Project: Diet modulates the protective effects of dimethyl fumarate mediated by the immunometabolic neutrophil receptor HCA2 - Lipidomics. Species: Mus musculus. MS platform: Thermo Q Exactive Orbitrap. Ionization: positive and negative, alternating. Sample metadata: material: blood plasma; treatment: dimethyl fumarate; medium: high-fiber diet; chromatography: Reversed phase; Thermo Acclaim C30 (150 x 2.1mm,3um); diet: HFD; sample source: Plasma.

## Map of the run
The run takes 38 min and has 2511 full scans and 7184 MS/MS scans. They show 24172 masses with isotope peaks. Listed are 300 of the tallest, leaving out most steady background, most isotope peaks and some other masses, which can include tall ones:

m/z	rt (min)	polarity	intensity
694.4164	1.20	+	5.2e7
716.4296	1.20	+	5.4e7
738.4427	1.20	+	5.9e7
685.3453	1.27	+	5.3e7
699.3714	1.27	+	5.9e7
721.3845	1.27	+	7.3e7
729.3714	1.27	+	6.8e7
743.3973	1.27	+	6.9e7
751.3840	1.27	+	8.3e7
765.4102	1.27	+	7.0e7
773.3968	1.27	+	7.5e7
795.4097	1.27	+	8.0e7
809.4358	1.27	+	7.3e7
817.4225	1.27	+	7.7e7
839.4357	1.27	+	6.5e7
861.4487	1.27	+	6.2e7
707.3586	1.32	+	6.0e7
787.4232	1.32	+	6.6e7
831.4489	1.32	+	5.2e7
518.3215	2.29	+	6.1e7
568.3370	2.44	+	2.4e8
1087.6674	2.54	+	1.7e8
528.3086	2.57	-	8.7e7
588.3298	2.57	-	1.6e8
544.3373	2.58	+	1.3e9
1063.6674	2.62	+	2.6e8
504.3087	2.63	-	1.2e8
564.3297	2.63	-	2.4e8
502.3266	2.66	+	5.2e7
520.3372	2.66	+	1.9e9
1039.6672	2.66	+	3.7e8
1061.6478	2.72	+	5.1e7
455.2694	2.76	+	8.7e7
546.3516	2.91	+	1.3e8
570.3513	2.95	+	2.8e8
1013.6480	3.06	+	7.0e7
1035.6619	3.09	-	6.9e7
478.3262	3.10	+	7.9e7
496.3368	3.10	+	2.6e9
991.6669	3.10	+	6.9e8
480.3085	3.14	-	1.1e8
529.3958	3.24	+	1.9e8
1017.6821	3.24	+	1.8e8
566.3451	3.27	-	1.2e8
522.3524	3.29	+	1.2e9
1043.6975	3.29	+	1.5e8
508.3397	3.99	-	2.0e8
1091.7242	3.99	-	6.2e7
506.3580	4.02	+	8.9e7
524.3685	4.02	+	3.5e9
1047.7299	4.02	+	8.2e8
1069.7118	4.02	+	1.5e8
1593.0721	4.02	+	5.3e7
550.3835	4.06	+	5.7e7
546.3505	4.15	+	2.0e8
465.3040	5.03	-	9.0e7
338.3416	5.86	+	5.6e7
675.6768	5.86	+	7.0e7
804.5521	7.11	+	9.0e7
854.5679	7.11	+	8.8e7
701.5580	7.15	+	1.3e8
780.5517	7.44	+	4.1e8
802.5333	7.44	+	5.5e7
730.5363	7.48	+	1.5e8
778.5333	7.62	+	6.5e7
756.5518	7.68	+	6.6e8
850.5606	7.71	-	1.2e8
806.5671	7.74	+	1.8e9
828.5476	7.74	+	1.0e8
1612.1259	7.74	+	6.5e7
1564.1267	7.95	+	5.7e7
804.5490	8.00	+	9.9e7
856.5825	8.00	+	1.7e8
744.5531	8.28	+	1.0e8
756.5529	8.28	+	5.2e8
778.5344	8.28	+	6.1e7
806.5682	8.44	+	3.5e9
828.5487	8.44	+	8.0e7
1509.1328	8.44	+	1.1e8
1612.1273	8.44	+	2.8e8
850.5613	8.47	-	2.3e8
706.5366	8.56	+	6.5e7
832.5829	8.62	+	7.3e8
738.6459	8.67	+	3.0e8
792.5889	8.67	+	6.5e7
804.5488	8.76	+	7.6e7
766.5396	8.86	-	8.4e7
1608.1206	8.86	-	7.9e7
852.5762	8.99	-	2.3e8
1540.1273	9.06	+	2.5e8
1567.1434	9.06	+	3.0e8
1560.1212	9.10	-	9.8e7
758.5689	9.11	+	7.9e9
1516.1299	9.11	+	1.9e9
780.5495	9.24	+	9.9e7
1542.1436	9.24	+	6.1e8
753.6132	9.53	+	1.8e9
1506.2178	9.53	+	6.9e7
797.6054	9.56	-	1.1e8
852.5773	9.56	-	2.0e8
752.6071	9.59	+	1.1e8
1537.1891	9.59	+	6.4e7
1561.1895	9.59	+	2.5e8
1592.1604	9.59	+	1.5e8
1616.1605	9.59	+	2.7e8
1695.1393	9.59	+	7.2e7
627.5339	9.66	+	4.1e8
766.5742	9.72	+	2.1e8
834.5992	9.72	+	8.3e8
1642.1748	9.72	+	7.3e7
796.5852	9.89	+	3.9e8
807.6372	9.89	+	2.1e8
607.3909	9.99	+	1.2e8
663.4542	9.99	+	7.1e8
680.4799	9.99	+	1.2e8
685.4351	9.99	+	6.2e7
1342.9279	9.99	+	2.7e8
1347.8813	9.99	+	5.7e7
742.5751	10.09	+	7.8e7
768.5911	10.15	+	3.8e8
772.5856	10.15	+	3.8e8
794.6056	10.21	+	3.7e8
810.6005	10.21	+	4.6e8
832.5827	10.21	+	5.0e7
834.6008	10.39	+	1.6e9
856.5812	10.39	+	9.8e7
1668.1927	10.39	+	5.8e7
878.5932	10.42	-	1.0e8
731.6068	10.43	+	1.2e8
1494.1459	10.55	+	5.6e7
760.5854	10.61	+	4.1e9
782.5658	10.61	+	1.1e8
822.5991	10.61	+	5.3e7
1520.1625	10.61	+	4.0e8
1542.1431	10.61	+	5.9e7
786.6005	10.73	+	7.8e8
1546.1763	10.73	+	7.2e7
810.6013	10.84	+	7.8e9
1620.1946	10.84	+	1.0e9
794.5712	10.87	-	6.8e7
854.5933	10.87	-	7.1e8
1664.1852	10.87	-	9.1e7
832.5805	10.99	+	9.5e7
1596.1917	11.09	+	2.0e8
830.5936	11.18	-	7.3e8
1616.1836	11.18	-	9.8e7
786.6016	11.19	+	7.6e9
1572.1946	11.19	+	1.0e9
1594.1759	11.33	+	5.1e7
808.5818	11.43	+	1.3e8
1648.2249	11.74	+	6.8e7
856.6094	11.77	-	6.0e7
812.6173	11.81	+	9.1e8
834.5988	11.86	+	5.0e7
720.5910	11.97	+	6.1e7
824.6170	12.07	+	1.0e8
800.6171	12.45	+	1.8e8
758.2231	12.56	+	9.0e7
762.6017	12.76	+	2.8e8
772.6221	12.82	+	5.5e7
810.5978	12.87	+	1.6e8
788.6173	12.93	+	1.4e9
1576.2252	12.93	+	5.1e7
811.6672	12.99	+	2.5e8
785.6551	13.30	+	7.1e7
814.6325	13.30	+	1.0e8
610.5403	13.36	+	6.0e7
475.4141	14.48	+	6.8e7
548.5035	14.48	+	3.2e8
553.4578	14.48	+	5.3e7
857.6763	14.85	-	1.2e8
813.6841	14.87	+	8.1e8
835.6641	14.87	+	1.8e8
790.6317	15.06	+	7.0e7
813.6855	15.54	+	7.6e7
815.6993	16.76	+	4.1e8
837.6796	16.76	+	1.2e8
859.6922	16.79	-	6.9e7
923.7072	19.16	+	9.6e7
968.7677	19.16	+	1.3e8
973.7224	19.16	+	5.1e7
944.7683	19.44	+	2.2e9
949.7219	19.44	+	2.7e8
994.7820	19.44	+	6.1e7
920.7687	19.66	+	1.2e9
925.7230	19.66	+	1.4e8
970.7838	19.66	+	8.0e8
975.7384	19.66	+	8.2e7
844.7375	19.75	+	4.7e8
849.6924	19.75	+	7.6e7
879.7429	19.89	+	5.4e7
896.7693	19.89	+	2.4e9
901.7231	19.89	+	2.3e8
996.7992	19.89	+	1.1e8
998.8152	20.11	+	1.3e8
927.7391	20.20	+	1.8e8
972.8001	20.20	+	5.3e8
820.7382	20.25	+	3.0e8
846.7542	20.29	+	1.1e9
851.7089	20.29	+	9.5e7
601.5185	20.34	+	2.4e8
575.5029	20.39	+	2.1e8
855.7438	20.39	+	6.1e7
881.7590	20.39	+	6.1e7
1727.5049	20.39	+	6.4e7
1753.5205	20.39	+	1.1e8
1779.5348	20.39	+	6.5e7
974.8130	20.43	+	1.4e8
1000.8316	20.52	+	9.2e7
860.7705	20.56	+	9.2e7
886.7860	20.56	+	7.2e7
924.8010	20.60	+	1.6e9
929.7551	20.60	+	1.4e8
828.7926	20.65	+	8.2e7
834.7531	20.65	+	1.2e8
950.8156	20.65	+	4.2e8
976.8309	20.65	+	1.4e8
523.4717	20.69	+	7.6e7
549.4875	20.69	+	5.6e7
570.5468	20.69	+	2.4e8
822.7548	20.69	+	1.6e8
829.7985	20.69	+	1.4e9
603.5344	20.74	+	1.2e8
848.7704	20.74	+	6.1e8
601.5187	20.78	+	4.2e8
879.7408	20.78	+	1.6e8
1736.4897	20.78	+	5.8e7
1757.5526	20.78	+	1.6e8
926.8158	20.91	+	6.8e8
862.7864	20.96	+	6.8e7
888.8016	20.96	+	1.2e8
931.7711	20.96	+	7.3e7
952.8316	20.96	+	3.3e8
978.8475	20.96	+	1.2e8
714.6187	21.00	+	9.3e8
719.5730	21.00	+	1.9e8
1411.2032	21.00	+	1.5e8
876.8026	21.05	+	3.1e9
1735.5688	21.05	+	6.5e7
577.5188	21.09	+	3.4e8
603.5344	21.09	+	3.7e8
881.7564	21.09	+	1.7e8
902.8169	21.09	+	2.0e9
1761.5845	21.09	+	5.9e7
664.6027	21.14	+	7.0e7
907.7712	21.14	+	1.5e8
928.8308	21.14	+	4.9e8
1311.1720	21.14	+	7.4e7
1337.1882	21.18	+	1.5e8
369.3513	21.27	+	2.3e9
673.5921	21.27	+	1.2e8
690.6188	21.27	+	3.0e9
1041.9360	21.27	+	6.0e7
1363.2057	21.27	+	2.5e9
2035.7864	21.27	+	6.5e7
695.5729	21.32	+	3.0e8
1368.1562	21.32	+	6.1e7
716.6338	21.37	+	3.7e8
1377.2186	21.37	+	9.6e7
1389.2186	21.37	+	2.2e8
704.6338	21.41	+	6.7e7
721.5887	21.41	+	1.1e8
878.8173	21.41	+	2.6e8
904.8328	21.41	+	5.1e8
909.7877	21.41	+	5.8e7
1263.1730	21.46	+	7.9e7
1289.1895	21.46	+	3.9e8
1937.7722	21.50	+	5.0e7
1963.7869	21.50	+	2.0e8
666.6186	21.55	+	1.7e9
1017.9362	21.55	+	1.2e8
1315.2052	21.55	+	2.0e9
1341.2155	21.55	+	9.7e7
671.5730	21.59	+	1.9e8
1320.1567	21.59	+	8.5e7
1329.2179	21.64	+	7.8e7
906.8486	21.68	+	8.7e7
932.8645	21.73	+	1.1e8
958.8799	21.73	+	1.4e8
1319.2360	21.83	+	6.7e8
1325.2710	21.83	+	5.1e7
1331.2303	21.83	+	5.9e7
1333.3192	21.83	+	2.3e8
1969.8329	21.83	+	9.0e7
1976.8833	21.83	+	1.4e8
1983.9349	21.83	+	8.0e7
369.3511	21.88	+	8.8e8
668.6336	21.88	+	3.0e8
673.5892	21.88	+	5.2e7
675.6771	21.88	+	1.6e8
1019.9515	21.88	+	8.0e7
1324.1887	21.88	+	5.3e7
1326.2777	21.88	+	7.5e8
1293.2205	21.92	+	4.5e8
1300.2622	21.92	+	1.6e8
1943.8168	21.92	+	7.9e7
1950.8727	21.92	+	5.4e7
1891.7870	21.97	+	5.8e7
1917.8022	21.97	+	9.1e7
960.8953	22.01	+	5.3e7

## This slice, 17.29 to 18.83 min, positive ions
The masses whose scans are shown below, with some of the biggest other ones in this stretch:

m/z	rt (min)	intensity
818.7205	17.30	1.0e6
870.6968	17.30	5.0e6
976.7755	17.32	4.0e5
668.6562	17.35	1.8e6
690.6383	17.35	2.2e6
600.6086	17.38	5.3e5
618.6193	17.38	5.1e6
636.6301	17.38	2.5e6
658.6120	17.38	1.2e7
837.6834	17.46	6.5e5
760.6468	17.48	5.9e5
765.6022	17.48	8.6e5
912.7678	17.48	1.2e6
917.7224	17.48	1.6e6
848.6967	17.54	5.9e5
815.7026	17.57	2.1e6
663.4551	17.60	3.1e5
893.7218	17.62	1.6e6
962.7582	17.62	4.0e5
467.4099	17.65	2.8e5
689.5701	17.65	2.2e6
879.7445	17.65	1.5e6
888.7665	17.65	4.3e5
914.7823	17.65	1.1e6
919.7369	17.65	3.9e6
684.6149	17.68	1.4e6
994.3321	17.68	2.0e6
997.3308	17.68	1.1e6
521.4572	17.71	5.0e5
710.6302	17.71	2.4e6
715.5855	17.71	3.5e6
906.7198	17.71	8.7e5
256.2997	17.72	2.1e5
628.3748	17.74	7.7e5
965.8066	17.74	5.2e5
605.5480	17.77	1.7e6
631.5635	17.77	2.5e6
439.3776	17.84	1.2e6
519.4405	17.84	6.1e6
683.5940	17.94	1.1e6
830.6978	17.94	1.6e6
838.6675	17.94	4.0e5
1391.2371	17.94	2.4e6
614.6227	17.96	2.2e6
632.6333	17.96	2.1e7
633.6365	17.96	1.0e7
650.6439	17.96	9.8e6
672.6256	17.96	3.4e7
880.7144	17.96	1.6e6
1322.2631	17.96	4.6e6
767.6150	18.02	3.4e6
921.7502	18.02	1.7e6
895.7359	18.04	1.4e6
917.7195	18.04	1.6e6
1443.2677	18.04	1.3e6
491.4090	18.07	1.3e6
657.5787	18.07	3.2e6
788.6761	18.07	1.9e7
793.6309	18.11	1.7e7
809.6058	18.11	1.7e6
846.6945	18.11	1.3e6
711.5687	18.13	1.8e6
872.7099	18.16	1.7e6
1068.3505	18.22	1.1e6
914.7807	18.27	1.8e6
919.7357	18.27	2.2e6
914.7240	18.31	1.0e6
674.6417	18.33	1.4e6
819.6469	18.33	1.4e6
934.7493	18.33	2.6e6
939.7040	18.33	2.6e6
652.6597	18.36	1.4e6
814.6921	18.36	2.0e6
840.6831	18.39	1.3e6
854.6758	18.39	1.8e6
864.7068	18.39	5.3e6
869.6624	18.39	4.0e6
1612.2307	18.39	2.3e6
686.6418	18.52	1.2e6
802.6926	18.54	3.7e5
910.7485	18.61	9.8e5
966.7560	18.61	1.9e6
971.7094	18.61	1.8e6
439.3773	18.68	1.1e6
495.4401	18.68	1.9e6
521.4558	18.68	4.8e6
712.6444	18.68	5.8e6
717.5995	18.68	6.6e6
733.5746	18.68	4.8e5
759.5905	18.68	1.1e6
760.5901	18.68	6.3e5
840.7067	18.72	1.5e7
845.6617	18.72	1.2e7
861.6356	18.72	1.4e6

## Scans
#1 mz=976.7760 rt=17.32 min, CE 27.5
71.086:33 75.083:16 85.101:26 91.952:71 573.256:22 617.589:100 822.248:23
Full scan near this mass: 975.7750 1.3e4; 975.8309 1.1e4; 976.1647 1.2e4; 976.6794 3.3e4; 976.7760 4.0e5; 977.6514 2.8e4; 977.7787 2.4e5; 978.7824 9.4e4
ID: Fragments with one fitting formula: 85.101 C6H13+, 71.086 C5H11+. No confident formula. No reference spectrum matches.

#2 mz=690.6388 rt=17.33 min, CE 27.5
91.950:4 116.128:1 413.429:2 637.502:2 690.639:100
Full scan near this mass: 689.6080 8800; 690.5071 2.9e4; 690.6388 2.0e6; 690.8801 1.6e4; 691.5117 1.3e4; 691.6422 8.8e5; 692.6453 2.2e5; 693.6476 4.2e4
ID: Tentative composition C42H85NNaO4+. This ion alone may not settle the call.

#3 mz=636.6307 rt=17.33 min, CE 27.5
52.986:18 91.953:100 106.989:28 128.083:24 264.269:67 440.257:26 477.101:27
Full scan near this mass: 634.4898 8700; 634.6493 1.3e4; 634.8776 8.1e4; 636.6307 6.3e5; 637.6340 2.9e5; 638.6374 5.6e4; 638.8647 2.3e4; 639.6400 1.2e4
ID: Composition C41H82NO3+; not identified further. This scan alone may not settle the call. Much of the strong signal is not assigned to this ion.

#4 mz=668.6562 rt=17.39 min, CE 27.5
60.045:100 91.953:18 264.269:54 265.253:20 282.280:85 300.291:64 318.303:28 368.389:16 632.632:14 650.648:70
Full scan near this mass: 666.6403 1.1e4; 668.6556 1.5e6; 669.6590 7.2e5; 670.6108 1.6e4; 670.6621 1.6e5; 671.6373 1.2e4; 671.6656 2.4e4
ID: A weak lead: Cer 42:0;O3, C42H85NO4, [M+H]+. Estimated probability 0.55.
Assigned peaks: m/z 60.045 C2H6NO+ | m/z 264.269 C18H34N+ | m/z 265.253 C18H33O+ | m/z 282.280 C18H36NO+ | m/z 300.291 C18H38NO2+ | m/z 318.303 C18H40NO3+ | m/z 368.389 C24H50NO+ | m/z 632.632 C42H82NO2+ loss of 2 H2O | m/z 650.648 C42H84NO3+ loss of H2O

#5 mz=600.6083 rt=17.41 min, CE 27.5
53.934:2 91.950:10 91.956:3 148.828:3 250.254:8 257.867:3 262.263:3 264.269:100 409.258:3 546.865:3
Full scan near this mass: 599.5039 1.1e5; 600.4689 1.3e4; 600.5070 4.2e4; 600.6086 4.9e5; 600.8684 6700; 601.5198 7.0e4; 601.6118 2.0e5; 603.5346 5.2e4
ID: Tentative composition C41H78NO+. This ion alone may not settle the call. Estimated probability 0.73.
Assigned peaks: m/z 250.254 C17H32N+ | m/z 264.269 C18H34N+

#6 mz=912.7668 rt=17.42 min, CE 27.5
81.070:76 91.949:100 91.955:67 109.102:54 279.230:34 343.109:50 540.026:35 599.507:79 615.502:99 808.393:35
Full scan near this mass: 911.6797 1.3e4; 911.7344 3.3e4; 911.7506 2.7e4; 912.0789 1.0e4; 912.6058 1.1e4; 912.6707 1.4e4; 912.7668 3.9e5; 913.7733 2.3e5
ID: Composition C57H102NO7+; not identified further. This scan alone may not settle the call.

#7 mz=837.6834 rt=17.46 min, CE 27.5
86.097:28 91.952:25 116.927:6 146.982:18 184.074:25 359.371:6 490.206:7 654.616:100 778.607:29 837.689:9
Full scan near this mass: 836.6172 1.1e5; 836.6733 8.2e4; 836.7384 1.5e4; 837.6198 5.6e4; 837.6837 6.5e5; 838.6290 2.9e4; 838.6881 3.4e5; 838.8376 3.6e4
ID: Probably SM 42:1;O2, C47H95N2O6P, as [M+Na]+. Estimated probability 0.78.
Assigned peaks: m/z 86.097 C5H12N+ | m/z 146.982 C2H5NaO4P+ | m/z 359.371 C26H47+ | m/z 778.607 C44H86NNaO6P+ loss of C3H9N | m/z 837.689 precursor

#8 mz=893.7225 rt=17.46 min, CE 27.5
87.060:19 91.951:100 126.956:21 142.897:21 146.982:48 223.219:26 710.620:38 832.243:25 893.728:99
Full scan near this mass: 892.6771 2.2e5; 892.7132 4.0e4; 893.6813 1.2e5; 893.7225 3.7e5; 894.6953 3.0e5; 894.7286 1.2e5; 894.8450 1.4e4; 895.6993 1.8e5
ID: Composition C55H98NaO7+; not identified further. This scan alone may not settle the call. Much of the strong signal is not assigned to this ion.

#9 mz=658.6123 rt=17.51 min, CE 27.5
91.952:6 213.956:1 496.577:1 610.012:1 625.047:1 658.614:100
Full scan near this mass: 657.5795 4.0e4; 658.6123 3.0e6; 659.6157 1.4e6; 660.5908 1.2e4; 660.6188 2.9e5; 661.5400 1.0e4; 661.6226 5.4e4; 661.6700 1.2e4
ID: Reads as inorganic or metal-containing ion. Estimated probability 0.65.

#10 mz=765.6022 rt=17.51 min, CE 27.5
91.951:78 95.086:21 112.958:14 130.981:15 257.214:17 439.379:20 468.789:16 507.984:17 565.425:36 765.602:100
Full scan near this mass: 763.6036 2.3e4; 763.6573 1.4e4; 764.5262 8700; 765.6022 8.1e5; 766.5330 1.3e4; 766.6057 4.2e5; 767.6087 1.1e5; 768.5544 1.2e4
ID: Tentative composition C47H82NaO6+. This scan alone may not settle the call.

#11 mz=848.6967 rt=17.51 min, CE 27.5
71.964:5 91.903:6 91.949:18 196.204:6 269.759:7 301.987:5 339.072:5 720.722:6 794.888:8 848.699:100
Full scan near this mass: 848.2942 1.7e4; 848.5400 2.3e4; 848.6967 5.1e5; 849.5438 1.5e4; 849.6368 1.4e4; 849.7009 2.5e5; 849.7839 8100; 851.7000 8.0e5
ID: Composition C49H95NNaO8+; not identified further. This ion alone may not settle the call.

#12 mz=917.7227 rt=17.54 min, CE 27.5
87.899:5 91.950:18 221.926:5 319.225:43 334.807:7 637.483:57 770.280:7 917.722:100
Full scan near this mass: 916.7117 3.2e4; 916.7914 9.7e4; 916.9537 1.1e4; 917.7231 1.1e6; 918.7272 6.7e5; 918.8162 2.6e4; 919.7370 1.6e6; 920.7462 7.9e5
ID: Tentative composition C57H98NaO7+.
Assigned peaks: m/z 319.225 C18H32NaO3+ | m/z 917.722 precursor

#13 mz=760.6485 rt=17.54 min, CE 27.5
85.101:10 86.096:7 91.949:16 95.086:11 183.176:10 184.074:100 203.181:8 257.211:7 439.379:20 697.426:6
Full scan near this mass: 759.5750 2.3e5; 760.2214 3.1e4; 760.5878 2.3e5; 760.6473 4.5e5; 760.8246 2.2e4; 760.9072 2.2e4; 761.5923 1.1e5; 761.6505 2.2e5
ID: Fragments with one fitting formula: 95.086 C7H11+, 86.096 C5H12N+, 85.101 C6H13+. No confident formula. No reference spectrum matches.

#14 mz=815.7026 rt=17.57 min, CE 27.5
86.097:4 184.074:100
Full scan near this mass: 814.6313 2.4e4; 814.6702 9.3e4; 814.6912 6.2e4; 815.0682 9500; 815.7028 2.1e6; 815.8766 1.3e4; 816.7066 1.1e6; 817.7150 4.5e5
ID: C47H96N2O6P+; most likely C47H95N2O6P as [M+H]+. No structure assigned. Estimated probability 0.88.
Assigned peaks: m/z 184.074 C5H15NO4P+

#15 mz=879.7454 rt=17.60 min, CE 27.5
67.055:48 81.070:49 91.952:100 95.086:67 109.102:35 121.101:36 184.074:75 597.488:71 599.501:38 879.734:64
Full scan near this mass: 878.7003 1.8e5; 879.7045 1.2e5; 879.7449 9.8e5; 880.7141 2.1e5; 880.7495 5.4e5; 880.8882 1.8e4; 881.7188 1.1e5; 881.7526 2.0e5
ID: Fragments with one fitting formula: 121.101 C9H13+, 109.102 C8H13+, 95.086 C7H11+, 81.070 C6H9+, 67.055 C5H7+. No confident formula. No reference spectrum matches.

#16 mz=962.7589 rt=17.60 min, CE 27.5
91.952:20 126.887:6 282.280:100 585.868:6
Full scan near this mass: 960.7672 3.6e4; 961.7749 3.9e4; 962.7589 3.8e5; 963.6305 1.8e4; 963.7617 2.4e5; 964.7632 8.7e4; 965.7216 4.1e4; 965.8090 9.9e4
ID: Tentative composition C57H105NO8P+. Estimated probability 0.53.
Assigned peaks: m/z 282.280 C18H36NO+
Ranked candidates for C57H104NO8P [M+H]+: 0.12 CCC=CCC=CCC=CCC=CCCCCC(=O)OC(COC=CCCCCCCCCCCCCCCCC)COP(=O)(O)OCCNC(=O)CCCCCCCCCCCCCCC | 0.05 CCC=CCC=CCC=CCC=CCCCCCCC(=O)OC(COC=CCCCCCCCCCCCCCC)COP(=O)(O)OCCNC(=O)CCCCCCCCCCCCCCC | 0.04 CCC=CCC=CCC=CCCCCCCCC(=O)OC(COC=CCCCCCCCCCCC=CCCCC)COP(=O)(O)OCCNC(=O)CCCCCCCCCCCCCCC | 0.04 CCCCCC=CCC=CCC=CCC=CCCCCCC(=O)OC(COC=CCCCCCCCCCCCC)COP(=O)(O)OCCNC(=O)CCCCCCCCCCCCCCC | 0.03 CCCCCC=CCC=CCC=CCC=CCC=CCCCCCCCCCCCCCCCCC(=O)OCC(O)COP(=O)(O)OCCNC(=O)CCCCCCCCCCCCCCC | 0.72 none of these

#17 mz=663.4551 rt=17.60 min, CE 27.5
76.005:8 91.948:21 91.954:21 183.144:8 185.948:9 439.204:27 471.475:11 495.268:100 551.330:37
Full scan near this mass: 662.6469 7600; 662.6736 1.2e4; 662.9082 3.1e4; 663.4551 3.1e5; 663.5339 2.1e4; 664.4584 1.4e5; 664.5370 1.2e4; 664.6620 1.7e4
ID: [M+H]+ of C42H63O4P, probably Tris(2,4-di-tert-butylphenyl)phosphate, CC(C)(C)c1ccc(OP(=O)(Oc2ccc(C(C)(C)C)cc2C(C)(C)C)Oc2ccc(C(C)(C)C)cc2C(C)(C)C)c(C(C)(C)C)c1. This scan alone may not settle the call. Estimated probability 0.74.
Assigned peaks: m/z 439.204 C26H32O4P+ | m/z 495.268 C30H40O4P+ | m/z 551.330 C34H48O4P+
Ranked candidates for C42H63O4P [M+H]+: 0.74 Tris(2,4-di-tert-butylphenyl)phosphate, CC(C)(C)c1ccc(OP(=O)(Oc2ccc(C(C)(C)C)cc2C(C)(C)C)Oc2ccc(C(C)(C)C)cc2C(C)(C)C)c(C(C)(C)C)c1 | 0.04 tris(3,5-ditert-butylphenyl) phosphate, CC(C)(C)c1cc(OP(=O)(Oc2cc(C(C)(C)C)cc(C(C)(C)C)c2)Oc2cc(C(C)(C)C)cc(C(C)(C)C)c2)cc(C(C)(C)C)c1 | 0.22 none of these

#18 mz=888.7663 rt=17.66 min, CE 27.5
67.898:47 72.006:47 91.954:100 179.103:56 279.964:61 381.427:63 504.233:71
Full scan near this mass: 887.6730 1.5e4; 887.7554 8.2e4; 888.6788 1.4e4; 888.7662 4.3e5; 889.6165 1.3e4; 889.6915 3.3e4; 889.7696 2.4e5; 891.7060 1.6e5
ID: Tentative composition C55H102NO7+. This ion alone may not settle the call. Much of the strong signal is not assigned to this ion.

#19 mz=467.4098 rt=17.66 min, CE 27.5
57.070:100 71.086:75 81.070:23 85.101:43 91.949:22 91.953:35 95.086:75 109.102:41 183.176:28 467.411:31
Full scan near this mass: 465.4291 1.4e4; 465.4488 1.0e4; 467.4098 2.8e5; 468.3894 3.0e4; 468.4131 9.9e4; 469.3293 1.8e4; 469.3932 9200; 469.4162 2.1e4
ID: Tentative composition C29H55O4+. Estimated probability 0.79. Class: Glycerolipids.
Assigned peaks: m/z 57.070 C4H9+ | m/z 71.086 C5H11+ | m/z 81.070 C6H9+ | m/z 85.101 C6H13+ | m/z 95.086 C7H11+ | m/z 109.102 C8H13+ | m/z 183.176 C12H23O+ | m/z 467.411 precursor

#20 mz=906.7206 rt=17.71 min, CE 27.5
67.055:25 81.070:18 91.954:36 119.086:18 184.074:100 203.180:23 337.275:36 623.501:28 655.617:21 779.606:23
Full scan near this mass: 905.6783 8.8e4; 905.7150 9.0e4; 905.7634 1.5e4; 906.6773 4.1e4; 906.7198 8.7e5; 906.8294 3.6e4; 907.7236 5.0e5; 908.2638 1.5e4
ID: Probably PC O-46:6, C54H98NO7P, as [M+H]+. What was isolated is the M+2 isotope of that ion. Estimated probability 0.70.

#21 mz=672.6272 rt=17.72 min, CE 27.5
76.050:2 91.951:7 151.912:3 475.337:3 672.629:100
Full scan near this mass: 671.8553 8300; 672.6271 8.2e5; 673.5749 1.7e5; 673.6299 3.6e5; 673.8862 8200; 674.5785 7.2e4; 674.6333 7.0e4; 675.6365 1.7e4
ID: Composition C42H83NNaO3+; not identified further. This ion alone may not settle the call.

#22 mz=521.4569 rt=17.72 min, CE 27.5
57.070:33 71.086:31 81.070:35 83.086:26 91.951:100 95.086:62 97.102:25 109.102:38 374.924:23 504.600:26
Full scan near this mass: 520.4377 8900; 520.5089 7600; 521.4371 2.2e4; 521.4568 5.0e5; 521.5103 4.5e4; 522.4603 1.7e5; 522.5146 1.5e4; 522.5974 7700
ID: Tentative composition C33H61O4+. Estimated probability 0.81.
Assigned peaks: m/z 57.070 C4H9+ | m/z 71.086 C5H11+ | m/z 81.070 C6H9+ | m/z 83.086 C6H11+ | m/z 95.086 C7H11+ | m/z 97.102 C7H13+ | m/z 109.102 C8H13+

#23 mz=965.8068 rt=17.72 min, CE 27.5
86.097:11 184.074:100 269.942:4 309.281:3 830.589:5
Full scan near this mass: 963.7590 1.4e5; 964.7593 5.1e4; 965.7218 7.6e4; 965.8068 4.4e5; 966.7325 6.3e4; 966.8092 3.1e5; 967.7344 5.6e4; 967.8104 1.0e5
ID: Tentative composition C57H110N2O7P+.
Assigned peaks: m/z 86.097 C5H12N+ | m/z 184.074 C5H15NO4P+

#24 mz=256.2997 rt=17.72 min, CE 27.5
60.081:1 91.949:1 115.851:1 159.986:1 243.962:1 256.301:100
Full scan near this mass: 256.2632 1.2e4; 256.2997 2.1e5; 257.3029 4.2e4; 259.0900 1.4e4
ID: Composition C17H38N+; not identified further.

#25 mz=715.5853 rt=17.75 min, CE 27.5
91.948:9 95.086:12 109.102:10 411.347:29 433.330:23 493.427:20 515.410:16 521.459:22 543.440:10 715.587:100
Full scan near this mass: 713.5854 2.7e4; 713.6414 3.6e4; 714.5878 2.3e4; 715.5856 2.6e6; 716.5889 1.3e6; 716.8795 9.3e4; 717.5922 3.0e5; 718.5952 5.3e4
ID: C43H80NaO6+; most likely C43H80O6 as [M+Na]+. No structure assigned. Estimated probability 0.89. Class: Glycerolipids.
Assigned peaks: m/z 95.086 C7H11+ | m/z 109.102 C8H13+ | m/z 515.410 C31H56NaO4+ | m/z 543.440 C33H60NaO4+ | m/z 715.587 precursor

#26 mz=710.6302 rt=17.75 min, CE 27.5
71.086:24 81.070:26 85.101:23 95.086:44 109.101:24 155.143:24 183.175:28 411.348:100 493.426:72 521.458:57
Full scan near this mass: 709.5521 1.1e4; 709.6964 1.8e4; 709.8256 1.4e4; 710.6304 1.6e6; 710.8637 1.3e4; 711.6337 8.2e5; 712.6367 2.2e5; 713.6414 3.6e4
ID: Elutes with scan 25, and the two masses fit one molecule, C43H80O6, as [M+Na]+ there and [M+NH4]+ here. Level 3: TG 40:1 | C43H80O6 | [M+NH4]+.
Assigned peaks: m/z 71.086 C5H11+ | m/z 81.070 C6H9+ | m/z 85.101 C6H13+ | m/z 95.086 C7H11+ | m/z 109.101 C8H13+ | m/z 155.143 C10H19O+ | m/z 183.175 C12H23O+ | m/z 411.348 C25H47O4+ | m/z 493.426 C31H57O4+ | m/z 521.458 C33H61O4+

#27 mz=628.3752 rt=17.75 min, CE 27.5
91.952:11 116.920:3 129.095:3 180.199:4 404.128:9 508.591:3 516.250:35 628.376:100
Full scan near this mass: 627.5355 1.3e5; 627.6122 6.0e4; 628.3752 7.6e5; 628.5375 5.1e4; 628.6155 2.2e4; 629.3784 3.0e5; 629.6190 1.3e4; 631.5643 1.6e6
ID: Tentatively Bemotrizinol, CCCCC(CC)COc1ccc(-c2nc(-c3ccc(OC)cc3)nc(-c3ccc(OCC(CC)CCCC)cc3O)n2)c(O)c1 (C38H49N3O5, [M+H]+). Estimated probability 0.53. Class: Phenol ethers. This scan alone may not settle the call.
Assigned peaks: m/z 404.128 C22H18N3O5+ | m/z 516.250 C30H34N3O5+ | m/z 628.376 precursor
Ranked candidates for C38H49N3O5 [M+H]+: 0.53 Bemotrizinol, CCCCC(CC)COc1ccc(-c2nc(-c3ccc(OC)cc3)nc(-c3ccc(OCC(CC)CCCC)cc3O)n2)c(O)c1 | 0.12 CCCCC(CC)COc1cc(O)cc(-c2nc(-c3ccc(OC)cc3)nc(-c3ccc(OCC(CC)CCCC)cc3O)n2)c1 | 0.03 CCCCC(CC)COc1ccc(-c2nc(-c3ccc(OC)cc3)nc(-c3cccc(OCC(CC)CCCC)c3O)n2)c(O)c1 | 0.03 CCC(CC)CC(C)Oc1ccc(-c2nc(-c3ccc(OC)cc3)nc(-c3ccc(OC(C)CC(CC)CC)cc3O)n2)c(O)c1 | 0.29 none of these

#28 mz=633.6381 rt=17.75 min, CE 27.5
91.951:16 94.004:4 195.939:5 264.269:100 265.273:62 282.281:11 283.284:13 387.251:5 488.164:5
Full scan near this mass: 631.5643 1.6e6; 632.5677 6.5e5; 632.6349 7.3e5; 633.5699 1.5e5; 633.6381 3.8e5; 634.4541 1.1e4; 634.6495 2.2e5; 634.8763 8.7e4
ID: A weak lead: Cer 42:1;O2, C42H83NO3, [M+H-H2O]+. What was isolated is the M+1 isotope of that ion. Estimated probability 0.62.

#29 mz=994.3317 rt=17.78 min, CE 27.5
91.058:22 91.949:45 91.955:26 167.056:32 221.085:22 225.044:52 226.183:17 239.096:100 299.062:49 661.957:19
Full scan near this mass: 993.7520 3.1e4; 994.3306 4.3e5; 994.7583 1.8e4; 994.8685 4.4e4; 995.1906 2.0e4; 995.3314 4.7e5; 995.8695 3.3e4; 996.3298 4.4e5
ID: Reads as siloxane background ion. Estimated probability 0.95.

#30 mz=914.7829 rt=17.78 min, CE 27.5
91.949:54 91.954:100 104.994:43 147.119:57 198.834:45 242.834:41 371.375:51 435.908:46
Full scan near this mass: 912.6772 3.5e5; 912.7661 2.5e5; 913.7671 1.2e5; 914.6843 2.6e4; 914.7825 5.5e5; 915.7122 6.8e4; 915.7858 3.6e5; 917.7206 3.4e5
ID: Tentative composition C57H104NO7+. This ion alone may not settle the call. Much of the strong signal is not assigned to this ion.

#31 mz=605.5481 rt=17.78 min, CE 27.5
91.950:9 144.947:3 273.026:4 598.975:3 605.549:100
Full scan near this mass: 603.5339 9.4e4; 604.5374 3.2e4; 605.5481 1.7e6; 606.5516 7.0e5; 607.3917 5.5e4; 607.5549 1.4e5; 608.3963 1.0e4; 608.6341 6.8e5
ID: Reads as inorganic or metal-containing ion. Estimated probability 0.65.

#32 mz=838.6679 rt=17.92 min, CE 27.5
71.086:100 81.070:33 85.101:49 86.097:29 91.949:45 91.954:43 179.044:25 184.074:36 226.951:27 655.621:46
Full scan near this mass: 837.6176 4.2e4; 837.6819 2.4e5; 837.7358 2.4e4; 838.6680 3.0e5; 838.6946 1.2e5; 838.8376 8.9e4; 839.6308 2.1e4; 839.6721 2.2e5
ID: Fragments with one fitting formula: 86.097 C5H12N+, 85.101 C6H13+, 81.070 C6H9+, 71.086 C5H11+. No confident formula. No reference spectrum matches.

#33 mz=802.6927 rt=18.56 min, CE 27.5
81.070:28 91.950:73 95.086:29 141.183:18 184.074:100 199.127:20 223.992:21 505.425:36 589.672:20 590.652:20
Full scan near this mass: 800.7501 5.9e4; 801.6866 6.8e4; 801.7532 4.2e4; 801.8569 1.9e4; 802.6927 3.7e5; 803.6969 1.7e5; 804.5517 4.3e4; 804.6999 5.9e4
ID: Fragments with one fitting formula: 95.086 C7H11+, 81.070 C6H9+. No confident formula. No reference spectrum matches.

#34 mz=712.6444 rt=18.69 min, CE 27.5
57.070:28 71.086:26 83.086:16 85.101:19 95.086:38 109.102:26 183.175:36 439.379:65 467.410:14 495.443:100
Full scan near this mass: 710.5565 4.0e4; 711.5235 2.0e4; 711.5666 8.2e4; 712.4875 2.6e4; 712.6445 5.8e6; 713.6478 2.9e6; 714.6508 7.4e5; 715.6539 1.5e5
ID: Lipid: TG 40:0 (C43H82O6, [M+NH4]+).
Assigned peaks: m/z 57.070 C4H9+ | m/z 71.086 C5H11+ | m/z 83.086 C6H11+ | m/z 85.101 C6H13+ | m/z 95.086 C7H11+ | m/z 109.102 C8H13+ | m/z 183.175 C12H23O+ | m/z 439.379 C27H51O4+ | m/z 467.410 C29H55O4+ | m/z 495.443 C31H59O4+

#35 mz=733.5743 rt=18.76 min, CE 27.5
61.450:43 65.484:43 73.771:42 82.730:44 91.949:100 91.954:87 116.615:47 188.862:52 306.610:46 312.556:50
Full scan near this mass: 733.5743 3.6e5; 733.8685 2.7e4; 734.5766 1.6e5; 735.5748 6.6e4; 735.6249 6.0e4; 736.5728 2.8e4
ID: Appears at about the same time as scan 34, and together they fit one molecule, C43H82O6, as [M+NH4]+ there and [M+K]+ here. That would make the ion C43H82KO6+.

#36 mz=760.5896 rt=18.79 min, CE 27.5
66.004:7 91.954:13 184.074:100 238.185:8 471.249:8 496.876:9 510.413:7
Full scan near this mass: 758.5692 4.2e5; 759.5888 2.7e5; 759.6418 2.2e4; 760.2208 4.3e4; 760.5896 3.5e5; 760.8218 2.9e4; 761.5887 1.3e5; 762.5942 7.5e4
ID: C42H83NO8P+; most likely C42H82NO8P as [M+H]+. No structure assigned. This scan alone may not settle the call. Estimated probability 0.74.
Assigned peaks: m/z 184.074 C5H15NO4P+ | m/z 510.413 C30H56NO5+

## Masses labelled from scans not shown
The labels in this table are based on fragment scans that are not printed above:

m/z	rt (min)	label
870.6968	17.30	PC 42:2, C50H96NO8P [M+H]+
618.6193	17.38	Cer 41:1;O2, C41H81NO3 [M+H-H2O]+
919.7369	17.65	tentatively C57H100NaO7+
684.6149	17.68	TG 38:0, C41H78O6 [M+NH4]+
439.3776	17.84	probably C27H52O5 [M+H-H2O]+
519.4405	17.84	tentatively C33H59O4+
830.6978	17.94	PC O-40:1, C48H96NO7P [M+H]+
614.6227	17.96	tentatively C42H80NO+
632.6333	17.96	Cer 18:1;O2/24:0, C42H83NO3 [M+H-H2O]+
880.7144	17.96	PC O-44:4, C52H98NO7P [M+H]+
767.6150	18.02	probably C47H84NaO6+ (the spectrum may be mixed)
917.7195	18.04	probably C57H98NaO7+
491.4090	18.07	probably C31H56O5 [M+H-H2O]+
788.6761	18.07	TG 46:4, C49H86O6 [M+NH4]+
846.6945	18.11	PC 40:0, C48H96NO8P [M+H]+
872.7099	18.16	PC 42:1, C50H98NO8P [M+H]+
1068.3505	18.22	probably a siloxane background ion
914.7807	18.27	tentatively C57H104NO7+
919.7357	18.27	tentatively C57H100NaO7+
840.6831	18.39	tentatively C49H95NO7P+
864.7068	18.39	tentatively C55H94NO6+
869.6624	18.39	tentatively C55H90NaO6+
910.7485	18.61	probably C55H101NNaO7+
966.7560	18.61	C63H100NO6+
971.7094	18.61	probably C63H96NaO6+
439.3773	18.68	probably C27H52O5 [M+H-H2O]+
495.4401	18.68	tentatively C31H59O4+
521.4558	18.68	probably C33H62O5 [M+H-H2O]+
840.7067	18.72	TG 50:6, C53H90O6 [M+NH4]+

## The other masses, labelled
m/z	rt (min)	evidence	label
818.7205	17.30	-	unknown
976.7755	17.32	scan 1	unknown
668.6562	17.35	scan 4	tentatively Cer 42:0;O3, C42H85NO4 [M+H]+
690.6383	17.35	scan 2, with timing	probably [M+Na]+ of the molecule that gives 668.6562 (tentatively Cer 42:0;O3)
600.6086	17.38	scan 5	tentatively C41H78NO+
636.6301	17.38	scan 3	probably C41H82NO3+ (the spectrum may be mixed)
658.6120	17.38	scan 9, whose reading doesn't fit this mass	unknown
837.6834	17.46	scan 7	likely SM 42:1;O2, C47H95N2O6P [M+Na]+
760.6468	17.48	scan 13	unknown
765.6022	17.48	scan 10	tentatively C47H82NaO6+
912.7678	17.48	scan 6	probably C57H102NO7+
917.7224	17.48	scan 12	tentatively C57H98NaO7+
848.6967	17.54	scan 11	probably C49H95NNaO8+
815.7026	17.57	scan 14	probably C47H95N2O6P [M+H]+
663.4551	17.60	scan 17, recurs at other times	likely Tris(2,4-di-tert-butylphenyl)phosphate, C42H63O4P [M+H]+, usually a lab contaminant (perhaps background, or a peak's tail)
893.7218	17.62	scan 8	probably C55H98NaO7+ (the spectrum may be mixed)
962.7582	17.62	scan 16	tentatively C57H105NO8P+
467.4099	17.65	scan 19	tentatively C29H55O4+
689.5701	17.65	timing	probably [M+Na]+ of the molecule that gives 684.6149 (TG 38:0)
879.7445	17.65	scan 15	unknown
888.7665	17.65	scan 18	tentatively C55H102NO7+ (the spectrum may be mixed)
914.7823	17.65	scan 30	tentatively C57H104NO7+ (the spectrum may be mixed)
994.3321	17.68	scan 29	probably a siloxane background ion
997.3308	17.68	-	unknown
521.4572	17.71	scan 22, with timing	C33H61O4+, probably an in-source fragment of the molecule that gives 710.6302 (TG 40:1)
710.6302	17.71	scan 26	TG 40:1, C43H80O6 [M+NH4]+
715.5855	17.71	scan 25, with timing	probably [M+Na]+ of the molecule that gives 710.6302 (TG 40:1)
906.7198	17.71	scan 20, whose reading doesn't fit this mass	unknown
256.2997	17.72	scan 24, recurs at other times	probably C17H38N+ (perhaps background, or a peak's tail)
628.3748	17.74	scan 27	tentatively Bemotrizinol, C38H49N3O5 [M+H]+, usually a lab contaminant
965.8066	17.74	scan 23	tentatively C57H110N2O7P+
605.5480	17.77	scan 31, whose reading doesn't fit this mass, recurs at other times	unknown (perhaps background, or a peak's tail)
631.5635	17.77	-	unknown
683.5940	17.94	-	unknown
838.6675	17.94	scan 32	unknown
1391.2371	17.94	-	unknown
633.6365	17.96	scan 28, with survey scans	probably an isotope peak of 632.6333
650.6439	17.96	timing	probably [M+H]+ of the molecule that gives 672.6256 (C42H83NO3)
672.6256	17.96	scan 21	probably C42H83NNaO3+, which with 650.6439 fits [M+Na]+ of C42H83NO3
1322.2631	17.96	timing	probably [2M+Na]+ of the molecule that gives 632.6333 (Cer 18:1;O2/24:0)
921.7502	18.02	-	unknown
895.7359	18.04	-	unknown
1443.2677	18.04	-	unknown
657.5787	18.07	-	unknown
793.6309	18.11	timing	probably [M+Na]+ of the molecule that gives 788.6761 (TG 46:4)
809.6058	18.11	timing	probably [M+K]+ of the molecule that gives 788.6761 (TG 46:4)
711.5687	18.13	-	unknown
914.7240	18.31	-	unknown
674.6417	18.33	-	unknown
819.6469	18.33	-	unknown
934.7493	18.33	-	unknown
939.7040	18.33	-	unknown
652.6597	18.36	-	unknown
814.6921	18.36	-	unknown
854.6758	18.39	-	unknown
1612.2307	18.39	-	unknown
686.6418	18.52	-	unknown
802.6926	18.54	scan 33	unknown
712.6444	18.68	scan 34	TG 40:0, C43H82O6 [M+NH4]+
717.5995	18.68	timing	probably [M+Na]+ of the molecule that gives 712.6444 (TG 40:0)
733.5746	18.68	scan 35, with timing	probably [M+K]+ of the molecule that gives 712.6444 (TG 40:0)
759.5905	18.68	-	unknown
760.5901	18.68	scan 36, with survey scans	probably an isotope peak of 759.5905, and not the ion that its scan alone suggests
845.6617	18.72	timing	probably [M+Na]+ of the molecule that gives 840.7067 (TG 50:6)
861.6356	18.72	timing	probably [M+K]+ of the molecule that gives 840.7067 (TG 50:6)

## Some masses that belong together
- At 17.35 min, 2 masses probably come from one molecule, tentatively Cer 42:0;O3 (C42H85NO4): 668.6562 [M+H]+ and 690.6383 [M+Na]+.
- At 17.68 min, 2 masses probably come from one molecule, TG 38:0 (C41H78O6): 684.6149 [M+NH4]+ and 689.5701 [M+Na]+.
- At 17.71 min, 3 masses probably come from one molecule, TG 40:1 (C43H80O6): 710.6302 [M+NH4]+, 715.5855 [M+Na]+ and 521.4572 fragment.
- At 17.96 min, 2 masses probably come from one molecule, Cer 18:1;O2/24:0 (C42H83NO3): 632.6333 [M+H-H2O]+ and 1322.2631 [2M+Na]+.
- At 17.96 min, 2 masses probably come from one molecule, C42H83NO3: 672.6256 [M+Na]+ and 650.6439 [M+H]+.
- At 18.07 min, 3 masses probably come from one molecule, TG 46:4 (C49H86O6): 788.6761 [M+NH4]+, 793.6309 [M+Na]+ and 809.6058 [M+K]+.
- At 18.68 min, 3 masses probably come from one molecule, TG 40:0 (C43H82O6): 712.6444 [M+NH4]+, 717.5995 [M+Na]+ and 733.5746 [M+K]+.
- At 18.72 min, 3 masses probably come from one molecule, TG 50:6 (C53H90O6): 840.7067 [M+NH4]+, 845.6617 [M+Na]+ and 861.6356 [M+K]+.